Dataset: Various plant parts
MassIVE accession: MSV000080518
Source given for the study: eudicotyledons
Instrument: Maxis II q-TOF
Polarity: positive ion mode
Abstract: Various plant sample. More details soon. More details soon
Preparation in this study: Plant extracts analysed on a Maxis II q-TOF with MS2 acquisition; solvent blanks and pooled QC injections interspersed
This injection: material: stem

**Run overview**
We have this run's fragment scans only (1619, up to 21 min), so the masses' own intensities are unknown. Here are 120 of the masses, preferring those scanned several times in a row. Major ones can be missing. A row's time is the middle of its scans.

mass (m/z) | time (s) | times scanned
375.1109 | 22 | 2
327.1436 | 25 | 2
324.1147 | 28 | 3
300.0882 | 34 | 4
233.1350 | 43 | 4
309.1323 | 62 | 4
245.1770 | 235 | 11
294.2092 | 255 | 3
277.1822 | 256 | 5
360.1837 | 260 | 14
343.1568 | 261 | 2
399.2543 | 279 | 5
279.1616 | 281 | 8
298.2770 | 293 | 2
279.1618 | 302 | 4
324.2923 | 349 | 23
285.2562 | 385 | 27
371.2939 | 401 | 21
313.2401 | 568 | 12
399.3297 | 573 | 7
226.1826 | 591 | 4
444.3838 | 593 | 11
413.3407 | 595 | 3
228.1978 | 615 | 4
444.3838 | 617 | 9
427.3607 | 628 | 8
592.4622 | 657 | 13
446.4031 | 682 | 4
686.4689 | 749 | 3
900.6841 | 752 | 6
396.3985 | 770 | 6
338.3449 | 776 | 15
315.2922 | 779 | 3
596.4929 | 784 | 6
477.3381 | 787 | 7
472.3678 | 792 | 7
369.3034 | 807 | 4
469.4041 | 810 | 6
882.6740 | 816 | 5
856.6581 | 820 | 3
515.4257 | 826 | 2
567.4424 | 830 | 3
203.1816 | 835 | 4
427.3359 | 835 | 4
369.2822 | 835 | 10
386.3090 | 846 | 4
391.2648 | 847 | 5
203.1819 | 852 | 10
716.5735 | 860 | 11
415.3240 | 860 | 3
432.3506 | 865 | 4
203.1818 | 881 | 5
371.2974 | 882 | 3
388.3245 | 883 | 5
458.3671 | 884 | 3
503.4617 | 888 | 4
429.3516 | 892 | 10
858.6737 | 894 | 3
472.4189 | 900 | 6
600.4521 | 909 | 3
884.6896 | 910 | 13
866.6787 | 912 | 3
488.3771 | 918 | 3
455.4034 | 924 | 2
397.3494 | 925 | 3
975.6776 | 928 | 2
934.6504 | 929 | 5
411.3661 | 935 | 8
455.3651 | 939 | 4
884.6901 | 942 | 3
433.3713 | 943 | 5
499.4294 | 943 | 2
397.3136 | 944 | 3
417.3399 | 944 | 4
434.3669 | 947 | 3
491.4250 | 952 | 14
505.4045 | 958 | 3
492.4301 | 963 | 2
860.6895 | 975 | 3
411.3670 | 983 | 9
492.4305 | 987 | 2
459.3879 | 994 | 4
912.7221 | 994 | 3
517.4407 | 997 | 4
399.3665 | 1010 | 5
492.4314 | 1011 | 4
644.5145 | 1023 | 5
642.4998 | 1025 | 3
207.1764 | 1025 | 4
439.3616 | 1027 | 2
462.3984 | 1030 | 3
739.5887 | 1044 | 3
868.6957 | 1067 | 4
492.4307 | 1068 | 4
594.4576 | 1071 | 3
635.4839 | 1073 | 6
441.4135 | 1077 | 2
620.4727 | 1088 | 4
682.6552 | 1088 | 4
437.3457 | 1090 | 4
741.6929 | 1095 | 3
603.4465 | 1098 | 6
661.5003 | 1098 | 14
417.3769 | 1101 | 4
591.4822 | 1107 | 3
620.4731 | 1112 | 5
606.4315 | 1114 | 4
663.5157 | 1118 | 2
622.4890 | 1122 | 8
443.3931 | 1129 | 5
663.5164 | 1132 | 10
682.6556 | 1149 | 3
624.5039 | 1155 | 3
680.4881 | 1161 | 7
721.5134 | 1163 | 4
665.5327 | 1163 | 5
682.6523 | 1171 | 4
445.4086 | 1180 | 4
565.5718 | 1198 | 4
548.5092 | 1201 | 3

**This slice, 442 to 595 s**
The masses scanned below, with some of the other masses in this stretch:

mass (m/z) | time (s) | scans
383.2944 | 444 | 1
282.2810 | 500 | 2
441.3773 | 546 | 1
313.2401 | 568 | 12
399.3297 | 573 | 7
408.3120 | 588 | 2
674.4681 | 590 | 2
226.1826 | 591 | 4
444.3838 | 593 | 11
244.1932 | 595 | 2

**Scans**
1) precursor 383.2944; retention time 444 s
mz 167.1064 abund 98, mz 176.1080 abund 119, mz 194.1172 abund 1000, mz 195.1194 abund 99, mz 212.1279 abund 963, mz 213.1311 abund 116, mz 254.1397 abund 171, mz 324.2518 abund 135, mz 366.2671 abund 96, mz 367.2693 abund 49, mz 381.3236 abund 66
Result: Ion formula probably C21H39N2O4+. (p = 0.78).
Peaks:
- m/z 366.2671 C21H36NO4+ (NH3 lost)
- m/z 324.2518 C19H34NO3+ (C2H5NO lost)
- m/z 254.1397 C13H20NO4+
- m/z 212.1279 C11H18NO3+
- m/z 194.1172 C11H16NO2+
- m/z 176.1080 C11H14NO+
- m/z 167.1064 C10H15O2+

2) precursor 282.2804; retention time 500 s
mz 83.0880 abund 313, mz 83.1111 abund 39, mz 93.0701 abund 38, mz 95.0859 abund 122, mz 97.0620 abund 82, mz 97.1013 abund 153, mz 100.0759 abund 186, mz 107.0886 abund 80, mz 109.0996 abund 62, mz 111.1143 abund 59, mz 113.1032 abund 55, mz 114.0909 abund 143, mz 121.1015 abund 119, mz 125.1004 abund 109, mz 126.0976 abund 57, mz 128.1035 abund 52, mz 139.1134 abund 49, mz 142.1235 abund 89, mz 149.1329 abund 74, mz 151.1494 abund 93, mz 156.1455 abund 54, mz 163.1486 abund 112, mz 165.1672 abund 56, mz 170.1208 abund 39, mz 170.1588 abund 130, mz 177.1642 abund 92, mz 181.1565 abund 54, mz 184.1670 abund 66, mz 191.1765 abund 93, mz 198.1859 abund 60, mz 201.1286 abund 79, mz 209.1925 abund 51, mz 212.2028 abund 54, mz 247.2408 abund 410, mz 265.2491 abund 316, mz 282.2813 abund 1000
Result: A weak lead: FA 18:1 amide, C18H35NO, [M+H]+. (p = 0.67).
Peaks:
- m/z 282.2813 precursor
- m/z 265.2491 C18H33O+ (NH3 lost)
- m/z 247.2408 C18H31+ (H2O + NH3 lost)
- m/z 212.2028 C13H26NO+ (C5H10 lost)
- m/z 198.1859 C12H24NO+ (C6H12 lost)
- m/z 181.1565 C12H21O+
- m/z 151.1494 C11H19+
- m/z 142.1235 C8H16NO+
- m/z 139.1134 C9H15O+
- m/z 114.0909 C6H12NO+
- m/z 109.0996 C8H13+
- m/z 100.0759 C5H10NO+
- m/z 97.1013 C7H13+
- m/z 95.0859 C7H11+
- m/z 93.0701 C7H9+

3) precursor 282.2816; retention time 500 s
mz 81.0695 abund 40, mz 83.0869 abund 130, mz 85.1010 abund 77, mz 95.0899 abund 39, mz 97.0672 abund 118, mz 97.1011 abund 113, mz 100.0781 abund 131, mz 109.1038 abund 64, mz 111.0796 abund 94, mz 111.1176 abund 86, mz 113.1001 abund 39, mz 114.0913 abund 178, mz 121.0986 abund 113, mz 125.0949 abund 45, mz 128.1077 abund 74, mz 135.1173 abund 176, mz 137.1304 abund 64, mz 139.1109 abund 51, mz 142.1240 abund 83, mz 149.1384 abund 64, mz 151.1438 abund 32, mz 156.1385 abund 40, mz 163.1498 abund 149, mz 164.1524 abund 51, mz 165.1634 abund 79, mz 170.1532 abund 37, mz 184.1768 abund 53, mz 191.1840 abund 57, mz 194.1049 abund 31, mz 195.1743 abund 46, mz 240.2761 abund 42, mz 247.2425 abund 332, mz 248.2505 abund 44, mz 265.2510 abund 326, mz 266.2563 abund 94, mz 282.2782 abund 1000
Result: Probably FA 18:1 amide, C18H35NO, as [M+H]+. (p = 0.71).
Peaks:
- m/z 282.2782 precursor
- m/z 265.2510 C18H33O+ (NH3 lost)
- m/z 247.2425 C18H31+ (H2O + NH3 lost)
- m/z 195.1743 C13H23O+ (C5H13N lost)
- m/z 170.1532 C10H20NO+
- m/z 165.1634 C12H21+
- m/z 156.1385 C9H18NO+
- m/z 142.1240 C8H16NO+
- m/z 139.1109 C9H15O+
- m/z 137.1304 C10H17+
- m/z 135.1173 C10H15+
- m/z 128.1077 C7H14NO+
- m/z 125.0949 C8H13O+
- m/z 114.0913 C6H12NO+
- m/z 111.1176 C8H15+
- m/z 111.0796 C7H11O+
- m/z 97.1011 C7H13+
- m/z 85.1010 C6H13+
- m/z 83.0869 C6H11+
- m/z 81.0695 C6H9+

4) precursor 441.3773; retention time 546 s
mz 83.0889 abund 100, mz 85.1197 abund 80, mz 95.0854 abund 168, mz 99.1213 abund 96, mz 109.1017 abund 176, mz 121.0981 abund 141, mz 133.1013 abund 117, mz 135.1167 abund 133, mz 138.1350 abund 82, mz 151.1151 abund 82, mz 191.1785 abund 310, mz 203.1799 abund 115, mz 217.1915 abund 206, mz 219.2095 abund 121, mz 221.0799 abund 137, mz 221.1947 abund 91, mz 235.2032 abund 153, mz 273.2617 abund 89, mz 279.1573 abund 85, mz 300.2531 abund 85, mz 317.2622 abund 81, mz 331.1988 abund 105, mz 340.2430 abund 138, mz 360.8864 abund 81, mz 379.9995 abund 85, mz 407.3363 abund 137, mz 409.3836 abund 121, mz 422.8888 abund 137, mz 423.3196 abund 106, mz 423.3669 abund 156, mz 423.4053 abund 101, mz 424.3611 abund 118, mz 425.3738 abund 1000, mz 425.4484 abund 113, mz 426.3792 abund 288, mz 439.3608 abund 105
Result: Ion formula probably C30H49O2+. This scan alone may not settle the call.

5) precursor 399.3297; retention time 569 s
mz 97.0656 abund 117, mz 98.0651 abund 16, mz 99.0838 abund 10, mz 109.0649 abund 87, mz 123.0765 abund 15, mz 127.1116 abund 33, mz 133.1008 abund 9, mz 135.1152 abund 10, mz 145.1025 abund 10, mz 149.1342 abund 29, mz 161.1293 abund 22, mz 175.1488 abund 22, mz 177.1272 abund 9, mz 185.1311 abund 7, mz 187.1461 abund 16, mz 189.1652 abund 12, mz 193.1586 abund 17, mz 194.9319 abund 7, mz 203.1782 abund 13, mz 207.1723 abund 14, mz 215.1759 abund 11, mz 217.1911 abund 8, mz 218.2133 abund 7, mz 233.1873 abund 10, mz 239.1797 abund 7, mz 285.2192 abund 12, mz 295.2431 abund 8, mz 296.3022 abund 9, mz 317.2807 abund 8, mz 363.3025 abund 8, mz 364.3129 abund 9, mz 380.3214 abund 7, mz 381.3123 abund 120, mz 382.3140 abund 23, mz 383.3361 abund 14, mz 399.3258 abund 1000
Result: Ion C27H43O2+, likely [M+H]+ of C27H42O2; structure open. This scan alone may not settle the call. (p = 0.85).
Chance of each structure for C27H42O2 [M+H]+:
- 0.10 Cholest-4-ene-3,24-dione, CC(C)C(=O)CCC(C)C1CCC2C3CCC4=CC(=O)CCC4(C)C3CCC12C
- 0.03 C=CC(C)(C)C(O)C(C)C1CCC2C3CCC4=CC(=O)CCC4(C)C3CCC12C
- 0.87 something else
Peaks:
- m/z 399.3258 precursor
- m/z 381.3123 C27H41O+ (H2O lost)
- m/z 363.3025 C27H39+ (2 H2O lost)
- m/z 317.2807 C22H37O+ (C5H6O lost)
- m/z 295.2431 C22H31+
- m/z 285.2192 C20H29O+
- m/z 239.1797 C18H23+
- m/z 233.1873 C16H25O+
- m/z 207.1723 C14H23O+
- m/z 203.1782 C15H23+
- m/z 193.1586 C13H21O+
- m/z 189.1652 C14H21+
- m/z 187.1461 C14H19+
- m/z 185.1311 C14H17+
- m/z 177.1272 C12H17O+
- m/z 175.1488 C13H19+
- m/z 145.1025 C11H13+
- m/z 135.1152 C10H15+
- m/z 133.1008 C10H13+
- m/z 127.1116 C8H15O+
- m/z 109.0649 C7H9O+
- m/z 97.0656 C6H9O+

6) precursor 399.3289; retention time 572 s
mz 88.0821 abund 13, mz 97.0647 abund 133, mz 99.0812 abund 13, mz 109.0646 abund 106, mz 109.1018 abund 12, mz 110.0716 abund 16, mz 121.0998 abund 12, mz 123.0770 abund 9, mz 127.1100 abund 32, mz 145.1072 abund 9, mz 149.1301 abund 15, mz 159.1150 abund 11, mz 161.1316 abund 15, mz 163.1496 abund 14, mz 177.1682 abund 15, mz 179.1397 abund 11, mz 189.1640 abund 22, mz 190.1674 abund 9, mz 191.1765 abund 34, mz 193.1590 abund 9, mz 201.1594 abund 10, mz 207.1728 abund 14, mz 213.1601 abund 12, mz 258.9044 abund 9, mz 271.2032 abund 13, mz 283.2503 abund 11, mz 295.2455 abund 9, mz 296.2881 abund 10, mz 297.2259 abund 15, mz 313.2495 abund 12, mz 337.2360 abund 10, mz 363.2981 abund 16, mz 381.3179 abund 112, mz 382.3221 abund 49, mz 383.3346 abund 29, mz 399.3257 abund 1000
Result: Ion C27H43O2+, likely [M+H]+ of C27H42O2; structure open. (p = 0.89).
Chance of each structure for C27H42O2 [M+H]+:
- 0.13 Cholest-4-ene-3,24-dione, CC(C)C(=O)CCC(C)C1CCC2C3CCC4=CC(=O)CCC4(C)C3CCC12C
- 0.03 C=CC(C)(C)C(O)C(C)C1CCC2C3CCC4=CC(=O)CCC4(C)C3CCC12C
- 0.84 something else
Peaks:
- m/z 399.3257 precursor
- m/z 381.3179 C27H41O+ (H2O lost)
- m/z 313.2495 C22H33O+ (C5H10O lost)
- m/z 271.2032 C19H27O+
- m/z 207.1728 C14H23O+
- m/z 193.1590 C13H21O+
- m/z 189.1640 C14H21+
- m/z 163.1496 C12H19+
- m/z 161.1316 C12H17+
- m/z 159.1150 C12H15+
- m/z 127.1100 C8H15O+
- m/z 109.1018 C8H13+
- m/z 109.0646 C7H9O+
- m/z 99.0812 C6H11O+
- m/z 97.0647 C6H9O+

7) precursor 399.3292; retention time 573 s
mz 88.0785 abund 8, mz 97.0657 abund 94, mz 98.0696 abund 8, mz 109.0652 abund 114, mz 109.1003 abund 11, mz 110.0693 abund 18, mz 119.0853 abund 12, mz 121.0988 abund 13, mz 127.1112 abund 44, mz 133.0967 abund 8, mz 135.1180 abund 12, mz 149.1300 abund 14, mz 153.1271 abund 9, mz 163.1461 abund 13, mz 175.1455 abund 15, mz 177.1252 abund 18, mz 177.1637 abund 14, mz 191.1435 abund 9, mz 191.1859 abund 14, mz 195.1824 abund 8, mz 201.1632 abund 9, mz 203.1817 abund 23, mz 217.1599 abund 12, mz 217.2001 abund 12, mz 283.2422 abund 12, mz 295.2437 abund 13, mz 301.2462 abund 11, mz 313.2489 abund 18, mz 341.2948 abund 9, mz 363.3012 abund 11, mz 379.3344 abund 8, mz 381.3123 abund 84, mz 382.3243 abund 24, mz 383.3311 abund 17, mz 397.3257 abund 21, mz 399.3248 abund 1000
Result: Ion C27H43O2+, likely [M+H]+ of C27H42O2; structure open. (p = 0.90).
Chance of each structure for C27H42O2 [M+H]+:
- 0.13 Cholest-4-ene-3,24-dione, CC(C)C(=O)CCC(C)C1CCC2C3CCC4=CC(=O)CCC4(C)C3CCC12C
- 0.03 C=CC(C)(C)C(O)C(C)C1CCC2C3CCC4=CC(=O)CCC4(C)C3CCC12C
- 0.84 something else
Peaks:
- m/z 399.3248 precursor
- m/z 381.3123 C27H41O+ (H2O lost)
- m/z 363.3012 C27H39+ (2 H2O lost)
- m/z 313.2489 C22H33O+ (C5H10O lost)
- m/z 295.2437 C22H31+
- m/z 283.2422 C21H31+
- m/z 217.1599 C15H21O+
- m/z 201.1632 C15H21+
- m/z 191.1435 C13H19O+
- m/z 177.1637 C13H21+
- m/z 177.1252 C12H17O+
- m/z 163.1461 C12H19+
- m/z 153.1271 C10H17O+
- m/z 135.1180 C10H15+
- m/z 127.1112 C8H15O+
- m/z 119.0853 C9H11+
- m/z 109.1003 C8H13+
- m/z 109.0652 C7H9O+
- m/z 97.0657 C6H9O+

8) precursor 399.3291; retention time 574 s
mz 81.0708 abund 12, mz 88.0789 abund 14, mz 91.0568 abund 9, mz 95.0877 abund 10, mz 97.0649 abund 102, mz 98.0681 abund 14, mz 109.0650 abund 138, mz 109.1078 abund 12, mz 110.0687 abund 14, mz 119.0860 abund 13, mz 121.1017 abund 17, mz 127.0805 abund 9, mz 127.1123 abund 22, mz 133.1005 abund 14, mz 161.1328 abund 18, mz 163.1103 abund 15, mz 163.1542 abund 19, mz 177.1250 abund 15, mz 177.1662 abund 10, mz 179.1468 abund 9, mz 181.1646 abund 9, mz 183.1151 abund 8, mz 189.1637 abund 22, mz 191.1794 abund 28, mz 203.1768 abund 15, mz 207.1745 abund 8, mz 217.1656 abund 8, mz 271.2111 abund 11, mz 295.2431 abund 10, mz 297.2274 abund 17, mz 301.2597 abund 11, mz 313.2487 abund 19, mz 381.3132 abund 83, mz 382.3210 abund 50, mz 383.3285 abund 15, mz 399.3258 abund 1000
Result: Ion C27H43O2+, likely [M+H]+ of C27H42O2; structure open. This scan alone may not settle the call. (p = 0.88).
Chance of each structure for C27H42O2 [M+H]+:
- 0.11 Cholest-4-ene-3,24-dione, CC(C)C(=O)CCC(C)C1CCC2C3CCC4=CC(=O)CCC4(C)C3CCC12C
- 0.03 C=CC(C)(C)C(O)C(C)C1CCC2C3CCC4=CC(=O)CCC4(C)C3CCC12C
- 0.86 something else
Peaks:
- m/z 399.3258 precursor
- m/z 381.3132 C27H41O+ (H2O lost)
- m/z 313.2487 C22H33O+ (C5H10O lost)
- m/z 295.2431 C22H31+
- m/z 207.1745 C14H23O+
- m/z 203.1768 C15H23+
- m/z 191.1794 C14H23+
- m/z 189.1637 C14H21+
- m/z 183.1151 C14H15+
- m/z 177.1250 C12H17O+
- m/z 163.1103 C11H15O+
- m/z 161.1328 C12H17+
- m/z 133.1005 C10H13+
- m/z 127.1123 C8H15O+
- m/z 119.0860 C9H11+
- m/z 109.0650 C7H9O+
- m/z 97.0649 C6H9O+
- m/z 81.0708 C6H9+

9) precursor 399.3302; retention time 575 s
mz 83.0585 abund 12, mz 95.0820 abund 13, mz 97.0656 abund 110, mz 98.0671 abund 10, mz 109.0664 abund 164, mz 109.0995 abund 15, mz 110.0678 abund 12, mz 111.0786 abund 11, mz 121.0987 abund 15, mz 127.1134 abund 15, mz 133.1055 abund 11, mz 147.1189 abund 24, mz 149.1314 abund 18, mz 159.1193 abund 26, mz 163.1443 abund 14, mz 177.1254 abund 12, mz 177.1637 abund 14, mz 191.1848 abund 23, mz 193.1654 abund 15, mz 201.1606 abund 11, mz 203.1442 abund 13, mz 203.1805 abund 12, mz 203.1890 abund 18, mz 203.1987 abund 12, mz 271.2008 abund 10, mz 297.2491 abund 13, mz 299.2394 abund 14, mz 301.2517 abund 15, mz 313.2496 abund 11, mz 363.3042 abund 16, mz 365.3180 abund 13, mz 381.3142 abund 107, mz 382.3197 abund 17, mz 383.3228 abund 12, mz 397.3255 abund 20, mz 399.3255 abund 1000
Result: Ion formula probably C27H43O2+. This scan alone may not settle the call. (p = 0.71).
Peaks:
- m/z 399.3255 precursor
- m/z 381.3142 C27H41O+ (H2O lost)
- m/z 363.3042 C27H39+ (2 H2O lost)
- m/z 313.2496 C22H33O+ (C5H10O lost)
- m/z 301.2517 C21H33O+ (C6H10O lost)
- m/z 299.2394 C21H31O+
- m/z 203.1987 C12H27O2+
- m/z 203.1805 C15H23+
- m/z 203.1442 C14H19O+
- m/z 177.1637 C13H21+
- m/z 177.1254 C12H17O+
- m/z 127.1134 C8H15O+
- m/z 111.0786 C7H11O+
- m/z 109.0995 C8H13+
- m/z 109.0664 C7H9O+
- m/z 97.0656 C6H9O+

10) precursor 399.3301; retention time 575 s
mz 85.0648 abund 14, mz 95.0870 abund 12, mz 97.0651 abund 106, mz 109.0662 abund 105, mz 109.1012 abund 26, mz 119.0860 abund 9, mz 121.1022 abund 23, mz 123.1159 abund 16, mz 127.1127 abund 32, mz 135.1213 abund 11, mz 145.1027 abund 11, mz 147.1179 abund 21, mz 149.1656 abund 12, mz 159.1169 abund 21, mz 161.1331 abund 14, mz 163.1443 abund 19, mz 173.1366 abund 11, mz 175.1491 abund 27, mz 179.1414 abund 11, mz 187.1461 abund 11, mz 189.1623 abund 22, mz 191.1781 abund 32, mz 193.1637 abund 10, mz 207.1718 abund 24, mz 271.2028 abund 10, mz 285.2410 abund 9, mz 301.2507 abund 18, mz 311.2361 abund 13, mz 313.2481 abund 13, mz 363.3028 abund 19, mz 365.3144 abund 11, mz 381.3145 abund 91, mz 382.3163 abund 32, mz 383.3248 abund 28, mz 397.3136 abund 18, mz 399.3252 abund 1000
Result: Ion C27H43O2+, likely [M+H]+ of C27H42O2; structure open. This scan alone may not settle the call. (p = 0.87).
Chance of each structure for C27H42O2 [M+H]+:
- 0.11 Cholest-4-ene-3,24-dione, CC(C)C(=O)CCC(C)C1CCC2C3CCC4=CC(=O)CCC4(C)C3CCC12C
- 0.03 C=CC(C)(C)C(O)C(C)C1CCC2C3CCC4=CC(=O)CCC4(C)C3CCC12C
- 0.86 something else
Peaks:
- m/z 399.3252 precursor
- m/z 381.3145 C27H41O+ (H2O lost)
- m/z 363.3028 C27H39+ (2 H2O lost)
- m/z 311.2361 C22H31O+ (C5H12O lost)
- m/z 301.2507 C21H33O+ (C6H10O lost)
- m/z 271.2028 C19H27O+
- m/z 207.1718 C14H23O+
- m/z 191.1781 C14H23+
- m/z 189.1623 C14H21+
- m/z 187.1461 C14H19+
- m/z 179.1414 C12H19O+
- m/z 175.1491 C13H19+
- m/z 161.1331 C12H17+
- m/z 159.1169 C12H15+
- m/z 147.1179 C11H15+
- m/z 145.1027 C11H13+
- m/z 127.1127 C8H15O+
- m/z 123.1159 C9H15+
- m/z 119.0860 C9H11+
- m/z 109.1012 C8H13+
- m/z 109.0662 C7H9O+
- m/z 97.0651 C6H9O+
- m/z 95.0870 C7H11+
- m/z 85.0648 C5H9O+

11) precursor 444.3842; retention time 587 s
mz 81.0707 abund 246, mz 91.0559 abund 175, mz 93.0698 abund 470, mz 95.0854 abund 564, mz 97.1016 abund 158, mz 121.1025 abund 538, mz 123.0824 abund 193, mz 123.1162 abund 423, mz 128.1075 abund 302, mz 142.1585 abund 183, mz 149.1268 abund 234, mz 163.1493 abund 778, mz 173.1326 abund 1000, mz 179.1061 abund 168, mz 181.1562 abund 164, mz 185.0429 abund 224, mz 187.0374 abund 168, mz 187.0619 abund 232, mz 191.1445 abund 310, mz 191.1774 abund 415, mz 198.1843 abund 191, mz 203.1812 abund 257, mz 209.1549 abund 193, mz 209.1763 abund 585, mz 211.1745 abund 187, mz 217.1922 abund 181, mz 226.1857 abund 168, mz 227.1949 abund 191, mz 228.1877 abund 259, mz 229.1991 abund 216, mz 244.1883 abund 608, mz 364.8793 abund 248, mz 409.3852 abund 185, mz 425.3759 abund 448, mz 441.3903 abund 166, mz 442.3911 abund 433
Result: Ion formula probably C29H50NO2+. This scan alone may not settle the call. (p = 0.81).
Peaks:
- m/z 217.1922 C16H25+
- m/z 209.1549 C13H21O2+
- m/z 203.1812 C15H23+
- m/z 198.1843 C12H24NO+
- m/z 191.1774 C14H23+
- m/z 191.1445 C13H19O+
- m/z 181.1562 C12H21O+
- m/z 179.1061 C11H15O2+
- m/z 173.1326 C13H17+
- m/z 163.1493 C12H19+
- m/z 123.1162 C9H15+
- m/z 97.1016 C7H13+
- m/z 95.0854 C7H11+
- m/z 93.0698 C7H9+
- m/z 91.0559 C7H7+
- m/z 81.0707 C6H9+

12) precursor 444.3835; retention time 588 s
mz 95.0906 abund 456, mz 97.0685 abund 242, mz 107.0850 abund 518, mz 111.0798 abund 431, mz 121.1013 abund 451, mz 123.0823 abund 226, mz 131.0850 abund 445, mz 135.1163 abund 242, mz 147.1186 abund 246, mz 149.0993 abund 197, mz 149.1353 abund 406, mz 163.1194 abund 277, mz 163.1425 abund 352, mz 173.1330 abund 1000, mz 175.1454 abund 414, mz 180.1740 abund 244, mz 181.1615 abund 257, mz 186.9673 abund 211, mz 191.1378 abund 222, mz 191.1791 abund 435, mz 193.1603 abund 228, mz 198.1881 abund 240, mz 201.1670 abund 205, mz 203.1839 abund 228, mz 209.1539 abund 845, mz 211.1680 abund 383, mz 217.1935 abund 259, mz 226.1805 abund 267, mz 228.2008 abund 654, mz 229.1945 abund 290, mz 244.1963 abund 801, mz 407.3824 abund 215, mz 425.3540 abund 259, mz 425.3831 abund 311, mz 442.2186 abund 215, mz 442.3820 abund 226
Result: Ion formula probably C29H50NO2+. This scan alone may not settle the call.

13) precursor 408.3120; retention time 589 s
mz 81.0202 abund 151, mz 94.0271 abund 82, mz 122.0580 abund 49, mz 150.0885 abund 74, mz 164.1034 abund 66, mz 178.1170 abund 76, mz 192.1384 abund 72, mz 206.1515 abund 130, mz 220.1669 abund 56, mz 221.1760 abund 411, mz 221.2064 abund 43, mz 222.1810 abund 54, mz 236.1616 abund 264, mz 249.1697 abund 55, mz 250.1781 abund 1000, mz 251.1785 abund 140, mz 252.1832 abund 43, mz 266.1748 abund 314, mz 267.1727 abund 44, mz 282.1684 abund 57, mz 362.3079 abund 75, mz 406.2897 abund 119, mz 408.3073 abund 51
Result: Tentative formulas, best first: C24H42NO4+ 0.80. The first would be C24H41NO4 as [M+H]+. Assuming C24H42NO4+: fragment formulas: 362.3079 C23H40NO2+, 282.1684 C15H24NO4+, 266.1748 C15H24NO3+, 250.1781 C15H24NO2+, 236.1616 C14H22NO2+, 221.1760 C11H25O4+, 192.1384 C12H18NO+, 122.0580 C7H8NO+, 94.0271 C5H4NO+.

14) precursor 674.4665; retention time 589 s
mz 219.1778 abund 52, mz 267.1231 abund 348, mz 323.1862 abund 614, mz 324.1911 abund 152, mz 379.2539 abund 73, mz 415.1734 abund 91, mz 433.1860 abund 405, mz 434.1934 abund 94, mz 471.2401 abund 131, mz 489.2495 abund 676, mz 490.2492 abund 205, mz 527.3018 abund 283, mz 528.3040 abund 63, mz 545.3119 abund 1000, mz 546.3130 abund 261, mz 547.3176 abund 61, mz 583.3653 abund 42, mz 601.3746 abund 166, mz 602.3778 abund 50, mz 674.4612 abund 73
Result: [M+NH4]+ of C39H60O8; a weak lead is CC(C)(C)c1cc(CCC(=O)OCC(CO)(CO)COC(=O)CCc2cc(C(C)(C)C)c(O)c(C(C)(C)C)c2)cc(C(C)(C)C)c1O or something close to it. (p = 0.52). Likely class: Benzene and substituted derivatives.
Chance of each structure for C39H60O8 [M+NH4]+:
- 0.43 CC(C)(C)c1cc(CCC(=O)OCC(CO)(CO)COC(=O)CCc2cc(C(C)(C)C)c(O)c(C(C)(C)C)c2)cc(C(C)(C)C)c1O
- 0.57 something else
Peaks:
- m/z 674.4612 precursor
- m/z 601.3746 C35H53O8+ (C4H11N lost)
- m/z 545.3119 C31H45O8+
- m/z 489.2495 C27H37O8+
- m/z 433.1860 C23H29O8+
- m/z 323.1862 C18H27O5+
- m/z 267.1231 C14H19O5+

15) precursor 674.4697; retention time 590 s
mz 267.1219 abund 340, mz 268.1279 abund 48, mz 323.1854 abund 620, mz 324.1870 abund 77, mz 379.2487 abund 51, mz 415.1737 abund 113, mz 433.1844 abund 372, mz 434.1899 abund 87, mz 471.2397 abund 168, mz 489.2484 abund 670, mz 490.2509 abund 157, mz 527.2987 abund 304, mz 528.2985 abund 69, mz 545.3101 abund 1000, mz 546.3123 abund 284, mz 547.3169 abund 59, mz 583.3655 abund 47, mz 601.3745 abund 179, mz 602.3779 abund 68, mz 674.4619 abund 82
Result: [M+NH4]+ of C39H60O8; a weak lead is CC(C)(C)c1cc(CCC(=O)OCC(CO)(CO)COC(=O)CCc2cc(C(C)(C)C)c(O)c(C(C)(C)C)c2)cc(C(C)(C)C)c1O or something close to it. (p = 0.52).
Chance of each structure for C39H60O8 [M+NH4]+:
- 0.43 CC(C)(C)c1cc(CCC(=O)OCC(CO)(CO)COC(=O)CCc2cc(C(C)(C)C)c(O)c(C(C)(C)C)c2)cc(C(C)(C)C)c1O
- 0.57 something else
Peaks:
- m/z 674.4619 precursor
- m/z 601.3745 C35H53O8+ (C4H11N lost)
- m/z 545.3101 C31H45O8+
- m/z 489.2484 C27H37O8+
- m/z 433.1844 C23H29O8+
- m/z 379.2487 C22H35O5+
- m/z 323.1854 C18H27O5+
- m/z 267.1219 C14H19O5+

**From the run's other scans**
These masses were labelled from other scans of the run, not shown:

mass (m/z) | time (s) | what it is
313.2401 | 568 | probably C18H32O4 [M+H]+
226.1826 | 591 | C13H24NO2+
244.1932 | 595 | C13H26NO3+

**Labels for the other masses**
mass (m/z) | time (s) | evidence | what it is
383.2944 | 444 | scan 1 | tentatively C21H39N2O4+
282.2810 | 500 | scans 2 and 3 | likely FA 18:1 amide, C18H35NO [M+H]+, usually a lab contaminant
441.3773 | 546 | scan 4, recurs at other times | tentatively C30H49O2+ (perhaps background, or a peak's tail)
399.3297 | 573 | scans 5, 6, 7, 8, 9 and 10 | probably C27H42O2 [M+H]+
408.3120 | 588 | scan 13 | unassigned
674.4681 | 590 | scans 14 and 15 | tentatively CC(C)(C)c1cc(CCC(=O)OCC(CO)(CO)COC(=O)CCc2cc(C(C)(C)C)c(O)c(C(C)(C)C)c2)cc(C(C)(C)C)c1O or an isomer, C39H60O8 [M+NH4]+, usually a lab contaminant
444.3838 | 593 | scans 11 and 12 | tentatively C29H50NO2+